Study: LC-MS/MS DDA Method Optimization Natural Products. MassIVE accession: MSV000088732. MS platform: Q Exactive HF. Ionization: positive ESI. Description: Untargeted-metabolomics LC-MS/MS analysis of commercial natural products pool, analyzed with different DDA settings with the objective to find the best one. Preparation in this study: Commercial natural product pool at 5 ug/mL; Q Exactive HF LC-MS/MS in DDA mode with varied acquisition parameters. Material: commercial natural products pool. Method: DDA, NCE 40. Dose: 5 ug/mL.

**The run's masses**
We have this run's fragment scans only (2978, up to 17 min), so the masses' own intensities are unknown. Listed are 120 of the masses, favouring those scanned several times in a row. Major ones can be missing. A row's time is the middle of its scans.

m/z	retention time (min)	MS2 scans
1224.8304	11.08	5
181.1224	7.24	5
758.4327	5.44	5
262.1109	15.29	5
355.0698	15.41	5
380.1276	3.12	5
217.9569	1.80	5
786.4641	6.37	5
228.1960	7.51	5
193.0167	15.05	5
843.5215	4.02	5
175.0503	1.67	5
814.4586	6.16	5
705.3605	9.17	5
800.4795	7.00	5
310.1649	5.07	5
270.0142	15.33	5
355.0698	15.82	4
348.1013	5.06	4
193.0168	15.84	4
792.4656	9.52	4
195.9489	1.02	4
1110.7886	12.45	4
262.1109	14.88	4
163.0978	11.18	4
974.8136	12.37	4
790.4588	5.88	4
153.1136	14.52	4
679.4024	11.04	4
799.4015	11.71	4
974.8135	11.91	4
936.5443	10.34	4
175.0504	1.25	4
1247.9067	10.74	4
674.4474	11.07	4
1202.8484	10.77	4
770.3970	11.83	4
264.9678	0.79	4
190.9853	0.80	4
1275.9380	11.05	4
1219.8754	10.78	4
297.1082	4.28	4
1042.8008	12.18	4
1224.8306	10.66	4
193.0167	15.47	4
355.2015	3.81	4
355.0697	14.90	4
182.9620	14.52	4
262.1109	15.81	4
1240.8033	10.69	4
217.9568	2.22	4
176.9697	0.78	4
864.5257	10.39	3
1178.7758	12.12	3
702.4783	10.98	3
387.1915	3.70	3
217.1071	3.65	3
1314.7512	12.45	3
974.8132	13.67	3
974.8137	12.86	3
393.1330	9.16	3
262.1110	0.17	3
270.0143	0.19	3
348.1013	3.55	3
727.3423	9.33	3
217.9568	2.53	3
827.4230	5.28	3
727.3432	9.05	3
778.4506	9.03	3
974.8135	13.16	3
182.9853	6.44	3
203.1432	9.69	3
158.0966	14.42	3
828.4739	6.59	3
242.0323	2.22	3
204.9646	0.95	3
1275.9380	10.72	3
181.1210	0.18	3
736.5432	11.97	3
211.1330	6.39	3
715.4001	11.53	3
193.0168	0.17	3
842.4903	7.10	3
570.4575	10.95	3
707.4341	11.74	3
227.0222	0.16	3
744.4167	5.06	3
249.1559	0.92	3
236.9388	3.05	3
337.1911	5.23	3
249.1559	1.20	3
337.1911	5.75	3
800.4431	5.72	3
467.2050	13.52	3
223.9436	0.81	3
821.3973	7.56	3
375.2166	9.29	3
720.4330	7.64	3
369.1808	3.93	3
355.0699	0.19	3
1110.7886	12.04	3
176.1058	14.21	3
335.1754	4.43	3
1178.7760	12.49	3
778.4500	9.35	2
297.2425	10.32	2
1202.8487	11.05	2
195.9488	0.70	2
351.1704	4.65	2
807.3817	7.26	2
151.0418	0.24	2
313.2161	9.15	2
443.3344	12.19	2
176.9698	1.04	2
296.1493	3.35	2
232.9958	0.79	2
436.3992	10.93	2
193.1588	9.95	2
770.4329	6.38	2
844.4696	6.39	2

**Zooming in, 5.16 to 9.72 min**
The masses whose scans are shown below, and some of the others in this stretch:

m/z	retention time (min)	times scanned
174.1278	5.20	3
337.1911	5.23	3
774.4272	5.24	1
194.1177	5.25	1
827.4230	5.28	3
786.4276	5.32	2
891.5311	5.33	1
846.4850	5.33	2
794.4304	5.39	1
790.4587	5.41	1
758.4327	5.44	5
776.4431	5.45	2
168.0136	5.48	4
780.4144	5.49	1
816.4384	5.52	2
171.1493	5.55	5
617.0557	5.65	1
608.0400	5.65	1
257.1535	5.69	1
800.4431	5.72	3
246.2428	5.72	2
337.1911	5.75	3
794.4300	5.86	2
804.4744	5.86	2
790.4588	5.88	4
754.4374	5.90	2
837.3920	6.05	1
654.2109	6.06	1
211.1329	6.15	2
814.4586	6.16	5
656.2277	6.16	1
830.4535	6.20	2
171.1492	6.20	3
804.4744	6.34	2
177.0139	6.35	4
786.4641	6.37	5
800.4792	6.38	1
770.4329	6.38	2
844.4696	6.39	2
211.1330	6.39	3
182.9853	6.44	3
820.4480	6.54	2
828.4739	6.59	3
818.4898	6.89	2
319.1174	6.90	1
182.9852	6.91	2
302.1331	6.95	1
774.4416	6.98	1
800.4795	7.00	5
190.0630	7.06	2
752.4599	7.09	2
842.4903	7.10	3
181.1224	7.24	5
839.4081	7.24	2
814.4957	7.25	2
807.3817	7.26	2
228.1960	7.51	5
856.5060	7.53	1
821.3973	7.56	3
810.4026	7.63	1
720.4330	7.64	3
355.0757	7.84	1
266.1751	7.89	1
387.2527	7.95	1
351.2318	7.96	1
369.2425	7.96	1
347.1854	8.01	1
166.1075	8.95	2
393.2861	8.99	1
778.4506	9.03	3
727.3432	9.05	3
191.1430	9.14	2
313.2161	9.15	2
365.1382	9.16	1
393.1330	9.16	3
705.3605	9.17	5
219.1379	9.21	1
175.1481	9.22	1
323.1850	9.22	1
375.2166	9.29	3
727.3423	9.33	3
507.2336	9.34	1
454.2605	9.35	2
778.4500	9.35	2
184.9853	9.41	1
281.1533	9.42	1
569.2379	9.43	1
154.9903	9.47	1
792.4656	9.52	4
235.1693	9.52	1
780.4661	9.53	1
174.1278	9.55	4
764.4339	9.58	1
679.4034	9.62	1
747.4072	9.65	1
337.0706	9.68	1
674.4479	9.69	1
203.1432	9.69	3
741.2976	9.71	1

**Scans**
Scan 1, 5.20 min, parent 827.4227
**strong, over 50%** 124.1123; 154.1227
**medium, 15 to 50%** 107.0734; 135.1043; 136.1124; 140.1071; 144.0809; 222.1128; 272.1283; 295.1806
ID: C46H59N4O10+; most likely C46H58N4O10 as [M+H]+. No structure assigned. (p = 0.84).
Assigned peaks: m/z 295.1806 C19H23N2O+; m/z 272.1283 C16H18NO3+; m/z 222.1128 C12H16NO3+; m/z 154.1227 C9H16NO+; m/z 144.0809 C10H10N+; m/z 140.1071 C8H14NO+; m/z 136.1124 C9H14N+; m/z 135.1043 C9H13N+•; m/z 124.1123 C8H14N+; m/z 107.0734 C7H9N+•
Ranked candidates for C46H58N4O10 [M+H]+: 0.10 CCC1(O)CC2CN(CCc3c([nH]c4ccccc34)C(C(=O)OC)(c3cc4c(cc3OC)N(C)C3C(O)(C(=O)OC)C(OC(C)=O)C5(CC)C=CC[N+]6([O-])CCC43C56)C2)C1; 0.07 CCC1(O)CC2CC(C(=O)OC)(c3cc4c(cc3OC)N(C)C3C(O)(C(=O)OC)C(OC(C)=O)C5(CC)C=CCN6CCC43C65)c3[nH]c4ccccc4c3CC[N+]([O-])(C2)C1; 0.07 CCC1(O)CC2CN(CCc3c([nH]c4ccccc34)C(C(=O)OC)(c3cc4c(cc3OC)N(C)C3C(O)(C(=O)OC)C(OC(=O)CO)C5(CC)C=CCN6CCC43C65)C2)C1; 0.76 something else

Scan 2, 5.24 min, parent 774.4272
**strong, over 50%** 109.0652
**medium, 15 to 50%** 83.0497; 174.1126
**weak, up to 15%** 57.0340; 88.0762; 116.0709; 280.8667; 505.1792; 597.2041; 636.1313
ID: C38H64NO15+; most likely C38H63NO15 as [M+H]+. No structure assigned. (p = 0.81).
Assigned peaks: m/z 174.1126 C8H16NO3+; m/z 116.0709 C5H10NO2+; m/z 109.0652 C7H9O+; m/z 88.0762 C4H10NO+; m/z 83.0497 C5H7O+; m/z 57.0340 C3H5O+

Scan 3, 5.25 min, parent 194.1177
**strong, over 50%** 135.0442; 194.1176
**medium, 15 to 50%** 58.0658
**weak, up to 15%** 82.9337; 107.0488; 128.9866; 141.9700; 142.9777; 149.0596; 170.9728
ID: Tentatively (4-carboxyphenyl)methyl-trimethylazanium, C[N+](C)(C)Cc1ccc(C(=O)O)cc1 (C11H16NO2, [M]+). (p = 0.55).
Assigned peaks: m/z 194.1176 precursor; m/z 149.0596 C9H9O2+; m/z 135.0442 C8H7O2+; m/z 107.0488 C7H7O+; m/z 58.0658 C3H8N+
Ranked candidates for C11H16NO2 [M]+: 0.55 (4-carboxyphenyl)methyl-trimethylazanium, C[N+](C)(C)Cc1ccc(C(=O)O)cc1; 0.06 (3-carboxyphenyl)methyl-trimethylazanium, C[N+](C)(C)Cc1cccc(C(=O)O)c1; 0.39 something else

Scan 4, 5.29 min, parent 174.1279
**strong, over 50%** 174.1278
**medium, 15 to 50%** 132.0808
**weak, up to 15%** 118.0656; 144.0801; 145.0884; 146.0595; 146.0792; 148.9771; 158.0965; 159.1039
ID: [M+H]+ of C12H15N, probably 2,2,4-Trimethyl-1,2-dihydroquinoline, CC1=CC(C)(C)Nc2ccccc21. (p = 0.89). Class: Quinolines and derivatives.
Assigned peaks: m/z 174.1278 precursor; m/z 159.1039 C11H13N+•; m/z 158.0965 C11H12N+; m/z 145.0884 C10H11N+•; m/z 144.0801 C10H10N+; m/z 132.0808 C9H10N+; m/z 118.0656 C8H8N+
Ranked candidates for C12H15N [M+H]+: 0.89 2,2,4-Trimethyl-1,2-dihydroquinoline, CC1=CC(C)(C)Nc2ccccc21; 0.11 something else

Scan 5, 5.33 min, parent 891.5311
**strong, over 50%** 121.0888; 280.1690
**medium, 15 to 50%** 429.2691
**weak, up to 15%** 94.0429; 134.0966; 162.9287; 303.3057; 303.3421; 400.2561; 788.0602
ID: Ion formula probably C58H71N2O6+. This ion alone may not settle the call. (p = 0.64).
Assigned peaks: m/z 303.3057 C22H39+; m/z 134.0966 C9H12N+; m/z 121.0888 C8H11N+•

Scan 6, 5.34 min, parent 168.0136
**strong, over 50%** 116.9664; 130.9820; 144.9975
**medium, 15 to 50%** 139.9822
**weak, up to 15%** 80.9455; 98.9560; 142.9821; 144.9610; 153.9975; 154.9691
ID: Reads as inorganic or metal-containing ion. (p = 0.80)

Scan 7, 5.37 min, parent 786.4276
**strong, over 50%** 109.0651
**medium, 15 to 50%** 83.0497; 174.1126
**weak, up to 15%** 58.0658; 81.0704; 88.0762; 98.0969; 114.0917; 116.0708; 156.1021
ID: C39H64NO15+; most likely C39H63NO15 as [M+H]+. No structure assigned. (p = 1.00). Class: Carboxylic acids and derivatives.
Assigned peaks: m/z 174.1126 C8H16NO3+; m/z 156.1021 C8H14NO2+; m/z 116.0708 C5H10NO2+; m/z 109.0651 C7H9O+; m/z 98.0969 C6H12N+; m/z 88.0762 C4H10NO+; m/z 83.0497 C5H7O+; m/z 81.0704 C6H9+

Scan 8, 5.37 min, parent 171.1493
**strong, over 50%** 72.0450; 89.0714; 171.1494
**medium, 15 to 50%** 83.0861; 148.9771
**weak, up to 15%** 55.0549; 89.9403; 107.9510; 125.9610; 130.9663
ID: C9H19N2O+; most likely C9H18N2O as [M+H]+. No structure assigned. (p = 0.87).
Assigned peaks: m/z 171.1494 precursor; m/z 89.0714 C3H9N2O+; m/z 83.0861 C6H11+; m/z 72.0450 C3H6NO+; m/z 55.0549 C4H7+
Ranked candidates for C9H18N2O [M+H]+: 0.49 3-Cyclohexyl-1,1-dimethylurea, CN(C)C(=O)NC1CCCCC1; 0.51 something else

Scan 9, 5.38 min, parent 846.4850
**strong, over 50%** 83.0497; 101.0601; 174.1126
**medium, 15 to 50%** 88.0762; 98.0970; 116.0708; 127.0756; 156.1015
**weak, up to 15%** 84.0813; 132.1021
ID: Tentatively COC1C(O)CC(=O)OC(C)CC=CC=CC(OC2CC(C)(O)C(O)C(C)O2)C(C)CC(CC=O)C1OC1OC(C)C(OC2CC(C)(O)C(O)C(C)O2)C(N(C)C)C1O (C42H71NO16, [M+H]+). (p = 0.56). Class: Organooxygen compounds.
Assigned peaks: m/z 174.1126 C8H16NO3+; m/z 156.1015 C8H14NO2+; m/z 132.1021 C6H14NO2+; m/z 127.0756 C7H11O2+; m/z 116.0708 C5H10NO2+; m/z 101.0601 C5H9O2+; m/z 98.0970 C6H12N+; m/z 88.0762 C4H10NO+; m/z 84.0813 C5H10N+; m/z 83.0497 C5H7O+
Ranked candidates for C42H71NO16 [M+H]+: 0.56 COC1C(O)CC(=O)OC(C)CC=CC=CC(OC2CC(C)(O)C(O)C(C)O2)C(C)CC(CC=O)C1OC1OC(C)C(OC2CC(C)(O)C(O)C(C)O2)C(N(C)C)C1O; 0.03 COC1C(O)CC(=O)OC(C)CC=CC=CC(OC2CC(C)(O)C(O)CO2)C(C)CC(CC=O)C1OC1OC(C)C(OC2CC(C)(OC)C(O)C(C)O2)C(N(C)C)C1O (in silico); 0.41 something else

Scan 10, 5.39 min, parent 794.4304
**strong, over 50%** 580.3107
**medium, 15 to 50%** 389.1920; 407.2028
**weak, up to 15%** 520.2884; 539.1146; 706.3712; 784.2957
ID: C39H65NNaO14+; most likely C39H65NO14 as [M+Na]+. No structure assigned. (p = 0.97). Class: Organooxygen compounds.
Assigned peaks: m/z 580.3107 C28H47NNaO10+; m/z 520.2884 C26H43NNaO8+
Ranked candidates for C39H65NO14 [M+Na]+: 0.08 CCCC(=O)OC1(C)CC(OC2C(C)OC(OC3C(CC=O)CC(C)C(O)C=CC=CCC(C)OC(=O)CC(O)C3OC)C(O)C2N(C)C)OC(C)C1O; 0.07 Leucomycin A5, CCCC(=O)OC1C(C)OC(OC2C(C)OC(OC3C(CC=O)CC(C)C(O)C=CC=CCC(C)OC(=O)CC(O)C3OC)C(O)C2N(C)C)CC1(C)O; 0.85 something else

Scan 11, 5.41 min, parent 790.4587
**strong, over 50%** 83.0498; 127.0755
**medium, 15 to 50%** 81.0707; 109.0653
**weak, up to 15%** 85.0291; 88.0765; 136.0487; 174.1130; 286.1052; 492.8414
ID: C39H68NO15+; most likely C39H67NO15 as [M+H]+. No structure assigned. (p = 0.83).
Assigned peaks: m/z 174.1130 C8H16NO3+; m/z 127.0755 C7H11O2+; m/z 109.0653 C7H9O+; m/z 88.0765 C4H10NO+; m/z 85.0291 C4H5O2+; m/z 83.0498 C5H7O+; m/z 81.0707 C6H9+

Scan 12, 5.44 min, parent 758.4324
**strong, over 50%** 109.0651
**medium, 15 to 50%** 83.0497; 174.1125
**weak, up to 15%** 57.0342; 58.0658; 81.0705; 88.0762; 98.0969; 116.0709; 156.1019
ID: Tentatively Leucomycin A7, CCC(=O)OC1C(C)OC(OC2C(C)OC(OC3C(CC=O)CC(C)C(O)C=CC=CCC(C)OC(=O)CC(O)C3OC)C(O)C2N(C)C)CC1(C)O (C38H63NO14, [M+H]+). (p = 0.69).
Assigned peaks: m/z 174.1125 C8H16NO3+; m/z 156.1019 C8H14NO2+; m/z 116.0709 C5H10NO2+; m/z 109.0651 C7H9O+; m/z 98.0969 C6H12N+; m/z 88.0762 C4H10NO+; m/z 83.0497 C5H7O+; m/z 81.0705 C6H9+; m/z 57.0342 C3H5O+
Ranked candidates for C38H63NO14 [M+H]+: 0.69 Leucomycin A7, CCC(=O)OC1C(C)OC(OC2C(C)OC(OC3C(CC=O)CC(C)C(O)C=CC=CCC(C)OC(=O)CC(O)C3OC)C(O)C2N(C)C)CC1(C)O; 0.31 something else

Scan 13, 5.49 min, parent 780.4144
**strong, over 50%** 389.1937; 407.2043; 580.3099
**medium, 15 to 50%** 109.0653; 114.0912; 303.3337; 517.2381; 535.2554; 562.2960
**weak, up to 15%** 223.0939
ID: Elutes with scan 12, and together they fit one molecule, C38H63NO14, as [M+H]+ there and [M+Na]+ here. [M+Na]+ of C38H63NO14, probably Leucomycin A7, CCC(=O)OC1C(C)OC(OC2C(C)OC(OC3C(CC=O)CC(C)C(O)C=CC=CCC(C)OC(=O)CC(O)C3OC)C(O)C2N(C)C)CC1(C)O. (p = 0.71).
Assigned peaks: m/z 580.3099 C28H47NNaO10+; m/z 535.2554 C28H39O10+; m/z 407.2043 C20H32NaO7+; m/z 389.1937 C20H30NaO6+; m/z 223.0939 C10H16NaO4+; m/z 114.0912 C6H12NO+; m/z 109.0653 C7H9O+
Ranked candidates for C38H63NO14 [M+Na]+: 0.71 Leucomycin A7, CCC(=O)OC1C(C)OC(OC2C(C)OC(OC3C(CC=O)CC(C)C(O)C=CC=CCC(C)OC(=O)CC(O)C3OC)C(O)C2N(C)C)CC1(C)O; 0.29 something else

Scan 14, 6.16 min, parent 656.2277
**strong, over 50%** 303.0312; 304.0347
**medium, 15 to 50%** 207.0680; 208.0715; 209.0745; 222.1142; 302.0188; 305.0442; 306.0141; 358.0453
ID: Formula: undetermined. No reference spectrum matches.

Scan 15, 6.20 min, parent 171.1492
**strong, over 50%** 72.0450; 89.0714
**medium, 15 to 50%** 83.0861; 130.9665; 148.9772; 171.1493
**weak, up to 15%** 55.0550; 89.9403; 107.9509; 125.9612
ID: C9H19N2O+; most likely C9H18N2O as [M+H]+. No structure assigned. (p = 0.87).
Assigned peaks: m/z 171.1493 precursor; m/z 89.0714 C3H9N2O+; m/z 83.0861 C6H11+; m/z 72.0450 C3H6NO+; m/z 55.0550 C4H7+
Ranked candidates for C9H18N2O [M+H]+: 0.49 3-Cyclohexyl-1,1-dimethylurea, CN(C)C(=O)NC1CCCCC1; 0.51 something else

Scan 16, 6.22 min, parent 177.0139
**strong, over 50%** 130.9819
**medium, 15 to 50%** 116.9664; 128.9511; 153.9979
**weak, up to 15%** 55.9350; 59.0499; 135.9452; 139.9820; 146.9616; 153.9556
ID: Reads as inorganic or metal-containing ion. (p = 0.80)

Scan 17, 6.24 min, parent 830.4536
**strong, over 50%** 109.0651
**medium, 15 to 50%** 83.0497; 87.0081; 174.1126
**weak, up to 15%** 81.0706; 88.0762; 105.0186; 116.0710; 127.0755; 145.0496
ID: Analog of josamycin (COC1C(OC(C)=O)CC(=O)OC(C)CC=CC=CC(O)C(C)CC(CC=O)C1OC1OC(C)C(OC2CC(C)(O)C(OC(=O)CC(C)C)C(C)O2)C(N(C)C)C1O); mass difference +1.9793, +O -CH2. So [M+H]+ of C41H67NO16. Treat the relationship as a lead only.
Assigned peaks: m/z 174.1126 C8H16NO3+; m/z 127.0755 C7H11O2+; m/z 116.0710 C5H10NO2+; m/z 109.0651 C7H9O+; m/z 88.0762 C4H10NO+; m/z 87.0081 C3H3O3+; m/z 83.0497 C5H7O+; m/z 81.0706 C6H9+

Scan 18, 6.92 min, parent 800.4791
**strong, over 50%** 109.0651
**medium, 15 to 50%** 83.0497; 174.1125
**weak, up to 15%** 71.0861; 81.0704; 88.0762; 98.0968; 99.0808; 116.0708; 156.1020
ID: Composition C41H70NO14+; not identified further. (p = 1.00). Class: Fatty Acyls.
Assigned peaks: m/z 174.1125 C8H16NO3+; m/z 156.1020 C8H14NO2+; m/z 116.0708 C5H10NO2+; m/z 109.0651 C7H9O+; m/z 99.0808 C6H11O+; m/z 98.0968 C6H12N+; m/z 88.0762 C4H10NO+; m/z 83.0497 C5H7O+; m/z 81.0704 C6H9+; m/z 71.0861 C5H11+

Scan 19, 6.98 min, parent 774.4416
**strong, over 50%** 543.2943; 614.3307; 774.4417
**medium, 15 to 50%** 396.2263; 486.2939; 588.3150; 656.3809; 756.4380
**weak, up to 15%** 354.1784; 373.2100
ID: C41H61N5NaO8+; most likely C41H61N5O8 as [M+Na]+. No structure assigned. (p = 0.96). Class: Carboxylic acids and derivatives.
Assigned peaks: m/z 774.4417 precursor; m/z 614.3307 C33H45N5NaO5+; m/z 588.3150 C31H43N5NaO5+; m/z 396.2263 C21H31N3NaO3+; m/z 373.2100 C19H30N2NaO4+

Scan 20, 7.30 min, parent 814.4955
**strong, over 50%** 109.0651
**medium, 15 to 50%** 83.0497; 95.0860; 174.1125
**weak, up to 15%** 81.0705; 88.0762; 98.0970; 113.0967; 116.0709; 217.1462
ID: Composition C42H72NO14+; not identified further. (p = 0.99). Class: Fatty Acyls.
Assigned peaks: m/z 174.1125 C8H16NO3+; m/z 116.0709 C5H10NO2+; m/z 113.0967 C7H13O+; m/z 109.0651 C7H9O+; m/z 98.0970 C6H12N+; m/z 95.0860 C7H11+; m/z 88.0762 C4H10NO+; m/z 83.0497 C5H7O+; m/z 81.0705 C6H9+

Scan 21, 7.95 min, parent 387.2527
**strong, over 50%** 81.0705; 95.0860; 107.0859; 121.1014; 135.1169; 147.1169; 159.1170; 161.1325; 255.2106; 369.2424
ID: Level 2: Bufalin | C24H34O4 | [M+H]+ | CC12CCC(O)CC1CCC1C2CCC2(C)C(c3ccc(=O)oc3)CCC12O A positional isomer or stereoisomer could give the same spectrum. Class: Lipids and lipid-like molecules > Steroids and steroid derivatives.
Assigned peaks: m/z 369.2424 C24H33O3+; m/z 255.2106 C19H27+; m/z 161.1325 C12H17+; m/z 159.1170 C12H15+; m/z 147.1169 C11H15+; m/z 135.1169 C10H15+; m/z 121.1014 C9H13+; m/z 107.0859 C8H11+; m/z 95.0860 C7H11+; m/z 81.0705 C6H9+

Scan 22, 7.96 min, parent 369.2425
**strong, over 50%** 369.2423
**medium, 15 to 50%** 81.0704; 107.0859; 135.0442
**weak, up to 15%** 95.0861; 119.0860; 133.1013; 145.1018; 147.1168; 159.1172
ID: Elutes with scan 21, and the two masses fit one molecule, C24H34O4, as [M+H]+ there and [M+H-H2O]+ here. The ion is then C24H33O3+.
Assigned peaks: m/z 369.2423 precursor; m/z 159.1172 C12H15+; m/z 147.1168 C11H15+; m/z 145.1018 C11H13+; m/z 135.0442 C8H7O2+; m/z 133.1013 C10H13+; m/z 119.0860 C9H11+; m/z 107.0859 C8H11+; m/z 95.0861 C7H11+; m/z 81.0704 C6H9+

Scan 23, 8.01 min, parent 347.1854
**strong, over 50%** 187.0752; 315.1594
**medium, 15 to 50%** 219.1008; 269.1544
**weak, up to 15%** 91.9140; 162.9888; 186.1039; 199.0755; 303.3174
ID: C20H27O5+; most likely C20H26O5 as [M+H]+. No structure assigned. (p = 0.94).
Assigned peaks: m/z 315.1594 C19H23O4+; m/z 269.1544 C18H21O2+; m/z 199.0755 C13H11O2+; m/z 187.0752 C12H11O2+; m/z 186.1039 C13H14O+•
Ranked candidates for C20H26O5 [M+H]+: 0.16 COC(=O)C1(C)CCCC2(C)c3cc(OC)c(C(=O)O)cc3CCC12; 0.08 COC(=O)c1cc(O)cc2c1CCC1C(C)(C(=O)OC)CCCC21C; 0.07 COC(=O)c1cc2c(cc1O)C1(C)CCCC(C)(C(=O)OC)C1CC2; 0.05 COC(=O)c1cc2c(cc1OC)C1CCCC(C)(C(=O)OC)C1CC2; 0.64 something else

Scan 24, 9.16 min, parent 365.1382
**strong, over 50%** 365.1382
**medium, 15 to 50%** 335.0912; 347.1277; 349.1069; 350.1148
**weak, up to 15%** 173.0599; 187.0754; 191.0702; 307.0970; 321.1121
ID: Composition C22H21O5+; not identified further. (p = 1.00). Class: Isoflavonoids. May be an in-source fragment.
Assigned peaks: m/z 365.1382 precursor; m/z 350.1148 C21H18O5+•; m/z 349.1069 C21H17O5+; m/z 347.1277 C22H19O4+; m/z 335.0912 C20H15O5+; m/z 321.1121 C20H17O4+; m/z 307.0970 C19H15O4+; m/z 191.0702 C11H11O3+; m/z 187.0754 C12H11O2+; m/z 173.0599 C11H9O2+

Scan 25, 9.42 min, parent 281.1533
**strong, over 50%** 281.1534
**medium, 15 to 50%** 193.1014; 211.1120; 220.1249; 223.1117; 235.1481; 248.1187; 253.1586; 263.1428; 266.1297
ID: Composition C19H21O2+; not identified further. (p = 1.00).
Assigned peaks: m/z 281.1534 precursor; m/z 266.1297 C18H18O2+•; m/z 263.1428 C19H19O+; m/z 253.1586 C18H21O+; m/z 235.1481 C18H19+; m/z 223.1117 C16H15O+; m/z 220.1249 C17H16+•; m/z 211.1120 C15H15O+; m/z 193.1014 C15H13+

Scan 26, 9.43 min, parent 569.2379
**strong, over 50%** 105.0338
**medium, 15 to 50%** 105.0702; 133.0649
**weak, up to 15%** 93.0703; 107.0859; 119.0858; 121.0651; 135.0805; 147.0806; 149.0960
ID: Composition C31H37O10+; not identified further. (p = 1.00). Class: Prenol lipids.
Assigned peaks: m/z 149.0960 C10H13O+; m/z 147.0806 C10H11O+; m/z 135.0805 C9H11O+; m/z 133.0649 C9H9O+; m/z 121.0651 C8H9O+; m/z 119.0858 C9H11+; m/z 107.0859 C8H11+; m/z 105.0702 C8H9+; m/z 105.0338 C7H5O+; m/z 93.0703 C7H9+

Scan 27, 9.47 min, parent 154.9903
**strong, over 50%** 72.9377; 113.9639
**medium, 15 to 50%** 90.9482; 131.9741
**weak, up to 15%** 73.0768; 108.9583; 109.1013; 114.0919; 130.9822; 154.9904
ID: Reads as inorganic or metal-containing ion. (p = 0.80)

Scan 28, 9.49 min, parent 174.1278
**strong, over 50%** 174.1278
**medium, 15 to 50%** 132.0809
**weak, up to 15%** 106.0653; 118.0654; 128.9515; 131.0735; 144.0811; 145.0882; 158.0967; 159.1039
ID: [M+H]+ of C12H15N; probably 2,2,4-Trimethyl-1,2-dihydroquinoline, CC1=CC(C)(C)Nc2ccccc21 or a near isomer. (p = 0.72). Class: Quinolines and derivatives.
Assigned peaks: m/z 174.1278 precursor; m/z 159.1039 C11H13N+•; m/z 158.0967 C11H12N+; m/z 145.0882 C10H11N+•; m/z 144.0811 C10H10N+; m/z 132.0809 C9H10N+; m/z 118.0654 C8H8N+; m/z 106.0653 C7H8N+
Ranked candidates for C12H15N [M+H]+: 0.47 2,2,4-Trimethyl-1,2-dihydroquinoline, CC1=CC(C)(C)Nc2ccccc21; 0.53 something else

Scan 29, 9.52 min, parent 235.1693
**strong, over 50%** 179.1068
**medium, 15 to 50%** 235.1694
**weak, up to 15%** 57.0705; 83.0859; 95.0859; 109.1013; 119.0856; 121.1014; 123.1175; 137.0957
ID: [M+H]+ of C15H22O2; a weak lead is 3,5-Ditert-butyl-4-hydroxybenzaldehyde, CC(C)(C)c1cc(C=O)cc(C(C)(C)C)c1O or something close to it. (p = 0.55).
Assigned peaks: m/z 235.1694 precursor; m/z 179.1068 C11H15O2+; m/z 137.0957 C9H13O+; m/z 123.1175 C9H15+; m/z 121.1014 C9H13+; m/z 119.0856 C9H11+; m/z 109.1013 C8H13+; m/z 95.0859 C7H11+; m/z 83.0859 C6H11+; m/z 57.0705 C4H9+
Ranked candidates for C15H22O2 [M+H]+: 0.42 3,5-Ditert-butyl-4-hydroxybenzaldehyde, CC(C)(C)c1cc(C=O)cc(C(C)(C)C)c1O; 0.06 3,5-Di-tert-butylsalicylaldehyde, CC(C)(C)c1cc(C=O)c(O)c(C(C)(C)C)c1; 0.52 something else

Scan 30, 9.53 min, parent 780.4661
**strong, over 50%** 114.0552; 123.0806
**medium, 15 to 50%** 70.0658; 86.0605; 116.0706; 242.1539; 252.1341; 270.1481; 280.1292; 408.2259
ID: Fragments with one fitting formula: 123.0806 C8H11O+, 116.0706 C5H10NO2+, 114.0552 C5H8NO2+, 86.0605 C4H8NO+. Formula: undetermined. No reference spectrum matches.

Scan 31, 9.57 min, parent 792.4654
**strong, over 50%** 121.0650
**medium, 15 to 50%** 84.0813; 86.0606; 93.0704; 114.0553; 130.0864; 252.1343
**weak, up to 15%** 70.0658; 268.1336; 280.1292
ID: Fragments with one fitting formula: 130.0864 C6H12NO2+, 121.0650 C8H9O+, 114.0553 C5H8NO2+, 93.0704 C7H9+, 86.0606 C4H8NO+, 84.0813 C5H10N+. Possible markers: 84.0813 (lysine or pipecolate immonium). Formula: undetermined. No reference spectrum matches.

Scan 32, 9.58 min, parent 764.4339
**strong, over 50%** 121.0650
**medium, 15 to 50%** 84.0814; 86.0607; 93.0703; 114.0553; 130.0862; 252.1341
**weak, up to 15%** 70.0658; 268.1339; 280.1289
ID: Ion formula probably C40H58N7O8+. (p = 0.56).
Assigned peaks: m/z 280.1289 C13H18N3O4+; m/z 268.1339 C17H18NO2+; m/z 252.1341 C12H18N3O3+; m/z 130.0862 C6H12NO2+; m/z 121.0650 C8H9O+; m/z 114.0553 C5H8NO2+; m/z 93.0703 C7H9+; m/z 86.0607 C4H8NO+; m/z 84.0814 C5H10N+; m/z 70.0658 C4H8N+

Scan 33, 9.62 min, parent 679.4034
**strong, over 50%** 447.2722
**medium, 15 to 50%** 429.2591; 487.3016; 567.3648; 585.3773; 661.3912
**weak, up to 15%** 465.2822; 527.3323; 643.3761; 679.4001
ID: [M+Na]+ of C35H60O11; a weak lead is Monensin B, COC(C(C)C(=O)O)C(C)C1OC2(CCC(C)(C3CCC(C)(C4OC(C5OC(O)(CO)C(C)CC5C)CC4C)O3)O2)CC(O)C1C or something close to it. (p = 0.52). Class: Fatty Acyls.
Assigned peaks: m/z 679.4001 precursor; m/z 585.3773 C33H54NaO7+; m/z 465.2822 C24H42NaO7+; m/z 447.2722 C24H40NaO6+
Ranked candidates for C35H60O11 [M+Na]+: 0.21 Monensin B, COC(C(C)C(=O)O)C(C)C1OC2(CCC(C)(C3CCC(C)(C4OC(C5OC(O)(CO)C(C)CC5C)CC4C)O3)O2)CC(O)C1C; 0.79 something else

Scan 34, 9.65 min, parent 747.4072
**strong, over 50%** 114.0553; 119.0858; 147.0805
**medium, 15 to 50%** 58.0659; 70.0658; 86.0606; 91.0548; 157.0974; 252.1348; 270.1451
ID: Ion formula probably C40H55N6O8+. (p = 0.77).
Assigned peaks: m/z 270.1451 C12H20N3O4+; m/z 252.1348 C12H18N3O3+; m/z 157.0974 C7H13N2O2+; m/z 147.0805 C10H11O+; m/z 119.0858 C9H11+; m/z 114.0553 C5H8NO2+; m/z 91.0548 C7H7+; m/z 86.0606 C4H8NO+; m/z 70.0658 C4H8N+; m/z 58.0659 C3H8N+

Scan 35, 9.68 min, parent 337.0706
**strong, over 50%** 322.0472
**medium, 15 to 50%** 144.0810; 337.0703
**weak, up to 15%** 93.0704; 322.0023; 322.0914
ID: Fragments with one fitting formula: 144.0810 C10H10N+, 93.0704 C7H9+. Formula: undetermined. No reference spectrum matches.

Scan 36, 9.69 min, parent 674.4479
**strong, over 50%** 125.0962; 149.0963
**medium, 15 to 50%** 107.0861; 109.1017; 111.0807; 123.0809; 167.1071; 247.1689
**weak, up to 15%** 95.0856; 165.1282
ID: Elutes with scan 33, and together they fit one molecule, C35H60O11, as [M+Na]+ there and [M+NH4]+ here. [M+NH4]+ of C35H60O11; a weak lead is Monensin B, COC(C(C)C(=O)O)C(C)C1OC2(CCC(C)(C3CCC(C)(C4OC(C5OC(O)(CO)C(C)CC5C)CC4C)O3)O2)CC(O)C1C or something close to it. (p = 0.52). Class: Fatty Acyls.
Assigned peaks: m/z 247.1689 C16H23O2+; m/z 167.1071 C10H15O2+; m/z 165.1282 C11H17O+; m/z 149.0963 C10H13O+; m/z 125.0962 C8H13O+; m/z 123.0809 C8H11O+; m/z 111.0807 C7H11O+; m/z 109.1017 C8H13+; m/z 107.0861 C8H11+; m/z 95.0856 C7H11+
Ranked candidates for C35H60O11 [M+NH4]+: 0.23 Monensin B, COC(C(C)C(=O)O)C(C)C1OC2(CCC(C)(C3CCC(C)(C4OC(C5OC(O)(CO)C(C)CC5C)CC4C)O3)O2)CC(O)C1C; 0.05 CCC1(C2OC(C3OC(O)(CO)C(C)CC3C)CC2C)CCC(C2(C)CCC3(CC(O)C(C)C(C(C)C(O)C(C)C(=O)O)O3)O2)O1; 0.72 something else

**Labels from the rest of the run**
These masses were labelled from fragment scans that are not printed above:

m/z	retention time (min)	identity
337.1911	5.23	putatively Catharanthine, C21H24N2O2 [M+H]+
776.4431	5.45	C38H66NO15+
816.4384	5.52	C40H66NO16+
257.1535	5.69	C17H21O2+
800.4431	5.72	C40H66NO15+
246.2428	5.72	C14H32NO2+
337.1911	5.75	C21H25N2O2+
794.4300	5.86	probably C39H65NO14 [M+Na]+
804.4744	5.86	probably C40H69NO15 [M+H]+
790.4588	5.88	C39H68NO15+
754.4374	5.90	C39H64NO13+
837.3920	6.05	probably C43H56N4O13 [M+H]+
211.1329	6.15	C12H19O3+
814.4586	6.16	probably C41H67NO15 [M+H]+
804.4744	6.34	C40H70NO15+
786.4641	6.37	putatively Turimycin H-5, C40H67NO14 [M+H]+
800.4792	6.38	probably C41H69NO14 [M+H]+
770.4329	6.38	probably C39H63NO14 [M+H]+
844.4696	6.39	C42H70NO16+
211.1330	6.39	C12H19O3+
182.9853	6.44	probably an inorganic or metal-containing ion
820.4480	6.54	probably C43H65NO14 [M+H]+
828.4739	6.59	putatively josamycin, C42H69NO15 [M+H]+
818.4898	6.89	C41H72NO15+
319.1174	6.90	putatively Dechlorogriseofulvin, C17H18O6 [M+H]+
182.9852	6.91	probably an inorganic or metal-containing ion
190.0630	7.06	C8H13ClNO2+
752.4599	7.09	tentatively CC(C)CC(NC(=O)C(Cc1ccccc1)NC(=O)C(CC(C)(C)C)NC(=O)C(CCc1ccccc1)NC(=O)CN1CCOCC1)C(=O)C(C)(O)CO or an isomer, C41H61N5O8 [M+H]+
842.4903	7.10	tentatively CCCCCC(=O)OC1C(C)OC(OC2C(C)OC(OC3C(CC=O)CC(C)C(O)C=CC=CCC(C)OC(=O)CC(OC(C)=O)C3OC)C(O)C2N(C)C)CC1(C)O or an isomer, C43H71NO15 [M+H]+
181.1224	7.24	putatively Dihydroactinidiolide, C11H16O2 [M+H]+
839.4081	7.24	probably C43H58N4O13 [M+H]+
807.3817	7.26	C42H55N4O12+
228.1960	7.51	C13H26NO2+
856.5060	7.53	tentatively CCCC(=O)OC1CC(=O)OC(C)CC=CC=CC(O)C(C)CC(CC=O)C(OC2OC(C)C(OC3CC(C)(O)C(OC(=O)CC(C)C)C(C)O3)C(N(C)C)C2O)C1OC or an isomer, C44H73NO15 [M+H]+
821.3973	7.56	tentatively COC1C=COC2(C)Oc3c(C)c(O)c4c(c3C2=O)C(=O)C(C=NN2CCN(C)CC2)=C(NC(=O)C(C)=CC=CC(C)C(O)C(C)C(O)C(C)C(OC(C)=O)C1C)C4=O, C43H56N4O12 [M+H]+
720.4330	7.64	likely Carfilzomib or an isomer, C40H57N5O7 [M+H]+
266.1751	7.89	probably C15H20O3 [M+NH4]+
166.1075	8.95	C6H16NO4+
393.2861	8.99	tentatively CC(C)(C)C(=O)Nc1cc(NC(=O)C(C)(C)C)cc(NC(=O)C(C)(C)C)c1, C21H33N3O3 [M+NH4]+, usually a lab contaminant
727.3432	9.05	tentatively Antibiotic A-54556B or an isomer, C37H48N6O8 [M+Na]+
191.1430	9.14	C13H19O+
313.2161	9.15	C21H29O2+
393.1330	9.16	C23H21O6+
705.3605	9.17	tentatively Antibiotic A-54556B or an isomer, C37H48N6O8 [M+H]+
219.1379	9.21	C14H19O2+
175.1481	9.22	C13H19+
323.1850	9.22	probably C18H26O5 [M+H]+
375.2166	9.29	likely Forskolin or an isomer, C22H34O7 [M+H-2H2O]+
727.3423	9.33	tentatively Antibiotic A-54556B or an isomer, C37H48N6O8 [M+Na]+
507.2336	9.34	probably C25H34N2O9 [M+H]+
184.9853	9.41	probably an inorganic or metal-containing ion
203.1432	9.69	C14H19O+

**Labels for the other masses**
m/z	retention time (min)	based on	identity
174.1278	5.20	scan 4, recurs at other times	likely 2,2,4-Trimethyl-1,2-dihydroquinoline, C12H15N [M+H]+, usually a lab contaminant (perhaps background, or a peak's tail)
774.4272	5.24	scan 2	probably C38H63NO15 [M+H]+
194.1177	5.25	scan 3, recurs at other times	tentatively (4-carboxyphenyl)methyl-trimethylazanium, C11H16NO2 [M]+, usually a lab contaminant (perhaps background, or a peak's tail)
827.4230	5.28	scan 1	probably C46H58N4O10 [M+H]+
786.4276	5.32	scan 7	probably C39H63NO15 [M+H]+
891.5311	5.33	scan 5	tentatively C58H71N2O6+
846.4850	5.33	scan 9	tentatively COC1C(O)CC(=O)OC(C)CC=CC=CC(OC2CC(C)(O)C(O)C(C)O2)C(C)CC(CC=O)C1OC1OC(C)C(OC2CC(C)(O)C(O)C(C)O2)C(N(C)C)C1O, C42H71NO16 [M+H]+
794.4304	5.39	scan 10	probably C39H65NO14 [M+Na]+
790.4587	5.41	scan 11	probably C39H67NO15 [M+H]+
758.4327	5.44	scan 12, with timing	probably [M+H]+ of the molecule that gives 780.4144 (likely Leucomycin A7)
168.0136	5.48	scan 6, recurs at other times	probably an inorganic or metal-containing ion (perhaps background, or a peak's tail)
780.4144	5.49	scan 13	likely Leucomycin A7, C38H63NO14 [M+Na]+
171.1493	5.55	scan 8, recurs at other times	probably C9H18N2O [M+H]+ (perhaps background, or a peak's tail)
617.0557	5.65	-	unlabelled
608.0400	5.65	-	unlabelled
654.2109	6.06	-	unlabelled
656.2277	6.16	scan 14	unlabelled
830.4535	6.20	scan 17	probably C41H67NO16 [M+H]+
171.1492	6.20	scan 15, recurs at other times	probably C9H18N2O [M+H]+ (perhaps background, or a peak's tail)
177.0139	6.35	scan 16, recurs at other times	probably an inorganic or metal-containing ion (perhaps background, or a peak's tail)
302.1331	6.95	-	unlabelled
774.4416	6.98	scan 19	probably C41H61N5O8 [M+Na]+
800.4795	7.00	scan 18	C41H70NO14+
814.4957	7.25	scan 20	C42H72NO14+
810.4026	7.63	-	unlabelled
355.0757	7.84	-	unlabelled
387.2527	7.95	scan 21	putatively Bufalin, C24H34O4 [M+H]+
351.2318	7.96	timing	probably [M+H-2H2O]+ of the molecule that gives 387.2527 (putatively Bufalin)
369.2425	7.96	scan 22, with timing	probably [M+H-H2O]+ of the molecule that gives 387.2527 (putatively Bufalin)
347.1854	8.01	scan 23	probably C20H26O5 [M+H]+
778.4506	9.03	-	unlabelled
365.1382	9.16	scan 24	C22H21O5+
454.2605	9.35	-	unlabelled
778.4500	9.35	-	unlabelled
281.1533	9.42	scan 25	C19H21O2+
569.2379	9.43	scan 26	C31H37O10+
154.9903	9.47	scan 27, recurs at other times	probably an inorganic or metal-containing ion (perhaps background, or a peak's tail)
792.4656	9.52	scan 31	unlabelled
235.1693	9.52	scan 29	tentatively 3,5-Ditert-butyl-4-hydroxybenzaldehyde or an isomer, C15H22O2 [M+H]+, usually a lab contaminant
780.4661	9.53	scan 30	unlabelled
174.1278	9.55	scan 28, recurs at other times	likely 2,2,4-Trimethyl-1,2-dihydroquinoline or an isomer, C12H15N [M+H]+, usually a lab contaminant (perhaps background, or a peak's tail)
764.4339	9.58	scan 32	tentatively C40H58N7O8+
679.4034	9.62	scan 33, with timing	probably [M+Na]+ of the molecule that gives 674.4479 (tentatively Monensin B or an isomer)
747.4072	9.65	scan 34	tentatively C40H55N6O8+
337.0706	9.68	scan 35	unlabelled
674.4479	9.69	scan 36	tentatively Monensin B or an isomer, C35H60O11 [M+NH4]+
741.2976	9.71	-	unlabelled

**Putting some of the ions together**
- At 5.49 min, 2 masses probably come from one molecule, likely Leucomycin A7 (C38H63NO14): 780.4144 [M+Na]+ and 758.4327 [M+H]+.
- At 7.95 min, 3 masses probably come from one molecule, putatively Bufalin (C24H34O4): 387.2527 [M+H]+, 369.2425 [M+H-H2O]+ and 351.2318 [M+H-2H2O]+.
- At 9.69 min, 2 masses probably come from one molecule, tentatively Monensin B or an isomer (C35H60O11): 674.4479 [M+NH4]+ and 679.4034 [M+Na]+.